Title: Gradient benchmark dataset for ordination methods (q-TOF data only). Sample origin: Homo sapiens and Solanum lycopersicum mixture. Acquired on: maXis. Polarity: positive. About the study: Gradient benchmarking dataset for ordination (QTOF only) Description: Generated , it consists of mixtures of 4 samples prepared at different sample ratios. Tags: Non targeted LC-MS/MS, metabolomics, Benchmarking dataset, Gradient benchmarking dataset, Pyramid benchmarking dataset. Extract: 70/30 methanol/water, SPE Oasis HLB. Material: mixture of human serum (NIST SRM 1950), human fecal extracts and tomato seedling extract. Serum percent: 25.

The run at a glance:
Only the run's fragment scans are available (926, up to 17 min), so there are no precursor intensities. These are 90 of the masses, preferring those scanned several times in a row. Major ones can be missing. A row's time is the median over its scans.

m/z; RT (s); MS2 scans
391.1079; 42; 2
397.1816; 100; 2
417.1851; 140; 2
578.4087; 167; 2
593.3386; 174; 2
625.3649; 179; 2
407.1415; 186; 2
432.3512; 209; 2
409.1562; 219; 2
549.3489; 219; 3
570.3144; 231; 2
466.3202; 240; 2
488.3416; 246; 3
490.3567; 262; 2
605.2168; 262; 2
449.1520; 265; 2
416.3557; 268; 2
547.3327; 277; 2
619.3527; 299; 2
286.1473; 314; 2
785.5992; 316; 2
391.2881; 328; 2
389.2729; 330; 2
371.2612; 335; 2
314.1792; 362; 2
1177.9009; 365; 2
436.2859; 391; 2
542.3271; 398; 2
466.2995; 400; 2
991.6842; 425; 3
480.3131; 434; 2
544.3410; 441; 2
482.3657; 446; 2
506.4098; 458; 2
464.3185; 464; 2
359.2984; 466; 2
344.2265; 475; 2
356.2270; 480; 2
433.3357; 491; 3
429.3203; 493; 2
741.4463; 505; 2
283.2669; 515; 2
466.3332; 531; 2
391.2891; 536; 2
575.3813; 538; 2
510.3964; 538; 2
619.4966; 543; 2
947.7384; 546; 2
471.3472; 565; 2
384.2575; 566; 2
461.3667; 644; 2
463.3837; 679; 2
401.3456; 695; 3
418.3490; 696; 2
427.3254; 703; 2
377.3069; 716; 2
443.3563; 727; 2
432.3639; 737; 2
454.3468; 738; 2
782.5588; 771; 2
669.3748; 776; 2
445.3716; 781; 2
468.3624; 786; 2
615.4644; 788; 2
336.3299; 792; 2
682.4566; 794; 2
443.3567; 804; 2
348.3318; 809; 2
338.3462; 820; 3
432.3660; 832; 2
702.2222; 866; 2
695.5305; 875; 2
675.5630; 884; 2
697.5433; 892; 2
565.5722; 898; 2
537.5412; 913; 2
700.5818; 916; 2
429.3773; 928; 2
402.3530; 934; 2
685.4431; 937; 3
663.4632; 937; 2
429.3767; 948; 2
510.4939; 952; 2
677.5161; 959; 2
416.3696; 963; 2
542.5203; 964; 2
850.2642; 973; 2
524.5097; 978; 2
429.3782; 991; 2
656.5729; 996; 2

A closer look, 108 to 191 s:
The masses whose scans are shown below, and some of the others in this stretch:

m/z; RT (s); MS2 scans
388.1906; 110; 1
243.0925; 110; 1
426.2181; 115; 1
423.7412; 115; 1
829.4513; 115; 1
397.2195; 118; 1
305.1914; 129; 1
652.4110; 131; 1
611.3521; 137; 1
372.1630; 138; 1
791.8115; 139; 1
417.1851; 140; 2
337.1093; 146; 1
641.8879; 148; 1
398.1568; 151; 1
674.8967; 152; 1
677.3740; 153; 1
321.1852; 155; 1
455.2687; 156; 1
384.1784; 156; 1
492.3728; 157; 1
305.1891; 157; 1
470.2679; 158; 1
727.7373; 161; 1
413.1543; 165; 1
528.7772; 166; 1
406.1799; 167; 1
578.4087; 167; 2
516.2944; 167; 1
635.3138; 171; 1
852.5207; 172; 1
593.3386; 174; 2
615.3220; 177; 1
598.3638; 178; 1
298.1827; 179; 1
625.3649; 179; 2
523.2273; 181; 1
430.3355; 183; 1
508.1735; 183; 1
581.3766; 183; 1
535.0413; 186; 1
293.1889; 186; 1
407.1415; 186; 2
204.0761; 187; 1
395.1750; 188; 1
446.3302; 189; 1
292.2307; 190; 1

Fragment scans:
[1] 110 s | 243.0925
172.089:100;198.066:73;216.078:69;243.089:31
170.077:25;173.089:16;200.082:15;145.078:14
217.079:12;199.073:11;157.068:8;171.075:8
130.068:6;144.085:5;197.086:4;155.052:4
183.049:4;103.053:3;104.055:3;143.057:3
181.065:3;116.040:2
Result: Ion formula probably C11H16ClN2O2+. A better scan would help confirm this.

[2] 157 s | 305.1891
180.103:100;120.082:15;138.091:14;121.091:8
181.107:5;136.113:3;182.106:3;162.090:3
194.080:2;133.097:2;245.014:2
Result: Ion formula C17H25N2O3+; adduct and structure open. A better scan would help confirm this.
Peak formulas, by exact mass: 120.082 = C8H10N+; 138.091 = C8H12NO+; 180.103 = C10H14NO2+

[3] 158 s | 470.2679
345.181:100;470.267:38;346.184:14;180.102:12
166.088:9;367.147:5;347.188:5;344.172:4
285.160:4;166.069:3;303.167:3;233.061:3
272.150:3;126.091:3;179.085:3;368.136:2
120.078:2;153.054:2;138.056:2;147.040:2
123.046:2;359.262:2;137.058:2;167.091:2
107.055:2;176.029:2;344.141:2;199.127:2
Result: Ion formula probably C26H36N3O5+. Possibly formed in the source.
Peak formulas, by exact mass: 180.102 = C10H14NO2+; 345.181 = C19H25N2O4+; 470.267 = precursor

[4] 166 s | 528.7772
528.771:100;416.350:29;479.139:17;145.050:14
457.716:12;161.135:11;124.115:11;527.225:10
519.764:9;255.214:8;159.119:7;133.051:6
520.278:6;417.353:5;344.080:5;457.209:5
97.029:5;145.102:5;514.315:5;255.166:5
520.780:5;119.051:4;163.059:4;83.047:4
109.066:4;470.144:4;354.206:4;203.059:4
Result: Fragments with one fitting formula: 145.102 C11H13+, 133.051 C6H5N4+, 97.029 C5H5O2+.

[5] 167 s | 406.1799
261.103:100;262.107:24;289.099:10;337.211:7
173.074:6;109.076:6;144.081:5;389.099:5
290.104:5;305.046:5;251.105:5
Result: C23H24N3O4+; most likely C23H23N3O4 as [M+H]+. No structure assigned. A better scan would help confirm this.
Peak formulas, by exact mass: 109.076 = C6H9N2+; 144.081 = C10H10N+; 251.105 = C12H15N2O4+; 261.103 = C17H13N2O+; 289.099 = C18H13N2O2+

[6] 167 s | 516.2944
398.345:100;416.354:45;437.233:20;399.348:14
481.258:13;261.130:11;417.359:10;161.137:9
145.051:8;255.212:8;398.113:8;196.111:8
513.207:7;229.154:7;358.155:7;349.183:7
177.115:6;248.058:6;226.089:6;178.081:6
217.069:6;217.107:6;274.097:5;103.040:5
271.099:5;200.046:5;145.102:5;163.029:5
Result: Fragments with one fitting formula: 145.102 C11H13+, 103.040 C4H7O3+.

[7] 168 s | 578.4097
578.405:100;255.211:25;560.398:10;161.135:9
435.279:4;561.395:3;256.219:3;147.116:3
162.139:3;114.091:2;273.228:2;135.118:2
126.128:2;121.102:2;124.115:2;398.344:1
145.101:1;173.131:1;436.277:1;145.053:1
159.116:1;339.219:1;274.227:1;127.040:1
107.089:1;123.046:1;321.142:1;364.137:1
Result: [M+H]+ of C33H55NO7; a weak lead is CC1CCC2(NC1)OC1CC3C4CCC5CC(OC6OC(CO)C(O)C(O)C6O)CCC5(C)C4CCC3(C)C1C2C or something close to it. Likely class: Steroids and steroid derivatives.
Peak formulas, by exact mass: 114.091 = C6H12NO+; 121.102 = C9H13+; 126.128 = C8H16N+; 135.118 = C10H15+; 145.101 = C11H13+; 255.211 = C19H27+; 256.219 = C19H28+•; 339.219 = C19H31O5+; 398.344 = C27H44NO+; 560.398 = C33H54NO6+ (H2O lost); 578.405 = precursor

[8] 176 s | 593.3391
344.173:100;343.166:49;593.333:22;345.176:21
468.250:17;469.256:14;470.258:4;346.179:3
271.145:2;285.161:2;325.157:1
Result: C33H45N4O6+; most likely C33H44N4O6 as [M+H]+. No structure assigned.
Ranked candidates for C33H44N4O6 [M+H]+: CCC1=C(C)C(Cc2[nH]c(C=C3N=C(CC4NC(=O)C(C)C4CC)C(C)=C3CCC(=O)O)c(CCC(=O)O)c2C)NC1=O (in silico) 16%; other 84%
Peak formulas, by exact mass: 343.166 = C19H23N2O4+; 344.173 = C19H24N2O4+•; 468.250 = C26H34N3O5+; 593.333 = precursor

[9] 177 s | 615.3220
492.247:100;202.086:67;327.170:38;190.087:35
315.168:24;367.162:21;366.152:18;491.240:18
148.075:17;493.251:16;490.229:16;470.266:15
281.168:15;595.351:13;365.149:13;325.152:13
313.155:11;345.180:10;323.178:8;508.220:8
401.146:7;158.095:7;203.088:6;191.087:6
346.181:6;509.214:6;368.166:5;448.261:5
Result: Comes out with scan 8, and together they fit one molecule, C33H44N4O6, as [M+H]+ there and [M+Na]+ here. The ion is then C33H44N4NaO6+.
Ranked candidates for C33H44N4O6 [M+Na]+: Urobilinogen, CCC1=C(C)C(Cc2[nH]c(Cc3[nH]c(CC4NC(=O)C(C)=C4CC)c(C)c3CCC(=O)O)c(CCC(=O)O)c2C)NC1=O 52%; CCC1=C(C)C(Cc2[nH]c(Cc3[nH]c(CC4NC(=O)C(CC)=C4C)c(C)c3CCC(=O)O)c(CCC(=O)O)c2C)NC1=O 7%; other 41%
Peak formulas, by exact mass: 148.075 = C7H11NNaO+; 158.095 = C9H13NNa+; 190.087 = C11H12NO2+; 191.087 = C15H11+; 202.086 = C10H10N4O+•; 325.152 = C14H21N4O5+; 327.170 = C17H24N2NaO3+; 346.181 = C23H24NO2+; 365.149 = C19H22N2NaO4+; 366.152 = C14H23N4NaO6+•; 367.162 = C16H23N4O6+; 491.240 = C26H34N3NaO5+•; 492.247 = C26H35N3NaO5+

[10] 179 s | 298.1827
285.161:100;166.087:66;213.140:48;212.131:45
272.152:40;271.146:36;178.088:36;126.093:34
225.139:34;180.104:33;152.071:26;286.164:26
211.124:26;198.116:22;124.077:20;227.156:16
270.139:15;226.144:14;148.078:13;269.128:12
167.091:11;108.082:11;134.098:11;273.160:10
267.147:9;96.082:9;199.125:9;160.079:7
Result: Fragments with one fitting formula: 166.087 C9H12NO2+, 152.071 C8H10NO2+, 124.077 C7H10NO+, 108.082 C7H10N+.

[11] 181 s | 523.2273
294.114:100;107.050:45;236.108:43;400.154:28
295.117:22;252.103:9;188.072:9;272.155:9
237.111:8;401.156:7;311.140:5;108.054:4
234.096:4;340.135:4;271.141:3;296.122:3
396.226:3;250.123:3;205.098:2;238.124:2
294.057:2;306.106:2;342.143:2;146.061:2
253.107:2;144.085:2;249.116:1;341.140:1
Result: Ion formula probably C32H31N2O5+.
Peak formulas, by exact mass: 107.050 = C7H7O+; 188.072 = C11H10NO2+; 236.108 = C16H14NO+; 252.103 = C16H14NO2+; 294.114 = C18H16NO3+; 311.140 = C18H19N2O3+; 400.154 = C25H22NO4+

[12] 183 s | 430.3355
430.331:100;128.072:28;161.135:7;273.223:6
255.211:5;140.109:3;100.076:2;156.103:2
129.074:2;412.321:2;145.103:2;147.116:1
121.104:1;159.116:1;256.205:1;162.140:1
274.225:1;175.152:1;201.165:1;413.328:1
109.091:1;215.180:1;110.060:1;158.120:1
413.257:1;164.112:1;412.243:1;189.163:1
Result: C27H44NO3+; most likely C27H43NO3 as [M+H]+. No structure assigned. A better scan would help confirm this.
Peak formulas, by exact mass: 100.076 = C5H10NO+; 128.072 = C6H10NO2+; 156.103 = C8H14NO2+; 255.211 = C19H27+; 273.223 = C19H29O+; 430.331 = precursor

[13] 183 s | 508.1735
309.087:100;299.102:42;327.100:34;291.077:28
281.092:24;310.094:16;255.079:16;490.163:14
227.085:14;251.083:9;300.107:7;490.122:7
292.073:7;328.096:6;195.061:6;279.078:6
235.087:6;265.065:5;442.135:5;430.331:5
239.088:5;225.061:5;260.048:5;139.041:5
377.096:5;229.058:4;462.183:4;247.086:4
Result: C26H26N3O8+; most likely C26H25N3O8 as [M+H]+. No structure assigned.
Peak formulas, by exact mass: 195.061 = C5H11N2O6+; 225.061 = C7H13O8+; 235.087 = C15H11N2O+; 251.083 = C15H11N2O2+; 255.079 = C14H11N2O3+; 279.078 = C16H11N2O3+; 281.092 = C16H13N2O3+; 291.077 = C17H11N2O3+; 292.073 = C16H10N3O3+; 299.102 = C16H15N2O4+; 309.087 = C17H13N2O4+; 310.094 = C14H16NO7+; 327.100 = C17H15N2O5+; 490.163 = C26H24N3O7+ (H2O lost)

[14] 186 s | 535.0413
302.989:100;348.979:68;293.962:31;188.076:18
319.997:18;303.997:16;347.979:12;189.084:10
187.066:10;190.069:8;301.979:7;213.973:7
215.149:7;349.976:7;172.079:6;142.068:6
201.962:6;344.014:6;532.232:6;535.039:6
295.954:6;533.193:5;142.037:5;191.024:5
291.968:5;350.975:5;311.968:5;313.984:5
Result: Candidate ion formulas, none certain: C14H21N2O16P2+ 0.60. The first would be C14H20N2O16P2 as [M+H]+.

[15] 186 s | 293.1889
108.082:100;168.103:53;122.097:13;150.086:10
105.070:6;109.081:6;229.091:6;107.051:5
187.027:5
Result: Candidate ion formulas, none certain: C16H25N2O3+ 0.80. The first would be C16H24N2O3 as [M+H]+. Under C16H25N2O3+: assigned product ions: 168.103 C9H14NO2+, 122.097 C8H12N+, 108.082 C7H10N+, 105.070 C8H9+.

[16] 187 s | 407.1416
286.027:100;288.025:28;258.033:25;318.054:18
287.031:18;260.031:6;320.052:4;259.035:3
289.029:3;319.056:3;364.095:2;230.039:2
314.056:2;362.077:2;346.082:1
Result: Amlodipine metabolite M9, CCOC(=O)c1c(COCCN)nc(C)c(C(=O)OC)c1-c1ccccc1Cl; C20H23ClN2O5, [M+H]+. No standard was run. Much of the strong signal is not assigned to this ion.

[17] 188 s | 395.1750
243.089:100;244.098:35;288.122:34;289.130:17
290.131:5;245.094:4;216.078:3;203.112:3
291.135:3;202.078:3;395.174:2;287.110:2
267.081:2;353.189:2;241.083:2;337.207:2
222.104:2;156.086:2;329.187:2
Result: Ion formula probably C21H23N4O4+.
Peak formulas, by exact mass: 243.089 = C12H11N4O2+; 244.098 = C14H14NO3+; 288.122 = C14H16N4O3+•; 289.130 = C14H17N4O3+; 395.174 = precursor

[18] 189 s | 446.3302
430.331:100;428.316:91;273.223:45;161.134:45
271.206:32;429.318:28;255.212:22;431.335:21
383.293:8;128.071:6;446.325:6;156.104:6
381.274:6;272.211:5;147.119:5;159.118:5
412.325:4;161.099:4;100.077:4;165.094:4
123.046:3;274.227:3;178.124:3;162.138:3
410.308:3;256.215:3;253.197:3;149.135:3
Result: Ion formula C27H44NO4+; adduct and structure open. Likely class: Steroids and steroid derivatives. A better scan would help confirm this.
Peak formulas, by exact mass: 128.071 = C6H10NO2+; 159.118 = C12H15+; 161.134 = C12H17+; 255.212 = C19H27+; 271.206 = C19H27O+; 273.223 = C19H29O+; 428.316 = C27H42NO3+ (H2O lost); 446.325 = precursor

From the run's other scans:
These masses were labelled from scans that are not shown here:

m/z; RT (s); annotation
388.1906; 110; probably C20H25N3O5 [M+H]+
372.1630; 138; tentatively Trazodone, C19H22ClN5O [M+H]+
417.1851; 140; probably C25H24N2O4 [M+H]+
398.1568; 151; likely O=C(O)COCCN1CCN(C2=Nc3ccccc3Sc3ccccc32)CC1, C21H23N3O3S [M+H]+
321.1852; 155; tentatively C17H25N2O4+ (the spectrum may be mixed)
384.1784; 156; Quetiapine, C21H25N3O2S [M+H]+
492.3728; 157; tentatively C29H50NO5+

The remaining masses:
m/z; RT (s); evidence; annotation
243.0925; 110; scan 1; tentatively C11H16ClN2O2+
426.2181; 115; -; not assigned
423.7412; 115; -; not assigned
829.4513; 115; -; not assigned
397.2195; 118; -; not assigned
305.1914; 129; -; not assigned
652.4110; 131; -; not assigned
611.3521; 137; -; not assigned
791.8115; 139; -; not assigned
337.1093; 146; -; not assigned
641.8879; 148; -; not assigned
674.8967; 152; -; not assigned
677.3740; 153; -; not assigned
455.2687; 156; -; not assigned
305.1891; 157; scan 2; probably C17H25N2O3+
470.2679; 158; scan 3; tentatively C26H36N3O5+
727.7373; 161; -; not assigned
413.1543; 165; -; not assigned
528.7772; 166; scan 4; not assigned
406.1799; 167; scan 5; probably C23H23N3O4 [M+H]+
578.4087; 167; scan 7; tentatively CC1CCC2(NC1)OC1CC3C4CCC5CC(OC6OC(CO)C(O)C(O)C6O)CCC5(C)C4CCC3(C)C1C2C or an isomer, C33H55NO7 [M+H]+
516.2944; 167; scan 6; not assigned
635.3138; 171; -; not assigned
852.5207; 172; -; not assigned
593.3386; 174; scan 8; probably C33H44N4O6 [M+H]+
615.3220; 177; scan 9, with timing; probably [M+Na]+ of the molecule that gives 593.3386 (C33H44N4O6)
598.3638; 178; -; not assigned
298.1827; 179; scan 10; not assigned
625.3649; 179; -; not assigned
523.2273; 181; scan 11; tentatively C32H31N2O5+
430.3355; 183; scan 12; probably C27H43NO3 [M+H]+
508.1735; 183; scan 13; probably C26H25N3O8 [M+H]+
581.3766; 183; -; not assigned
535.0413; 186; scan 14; not assigned
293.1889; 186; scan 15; not assigned
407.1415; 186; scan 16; likely Amlodipine metabolite M9, C20H23ClN2O5 [M+H]+ (the spectrum may be mixed)
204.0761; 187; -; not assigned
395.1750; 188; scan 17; tentatively C21H23N4O4+
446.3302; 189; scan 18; probably C27H44NO4+
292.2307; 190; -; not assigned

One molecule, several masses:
- At 174 s, 2 masses probably come from one molecule, C33H44N4O6: 593.3386 [M+H]+ and 615.3220 [M+Na]+.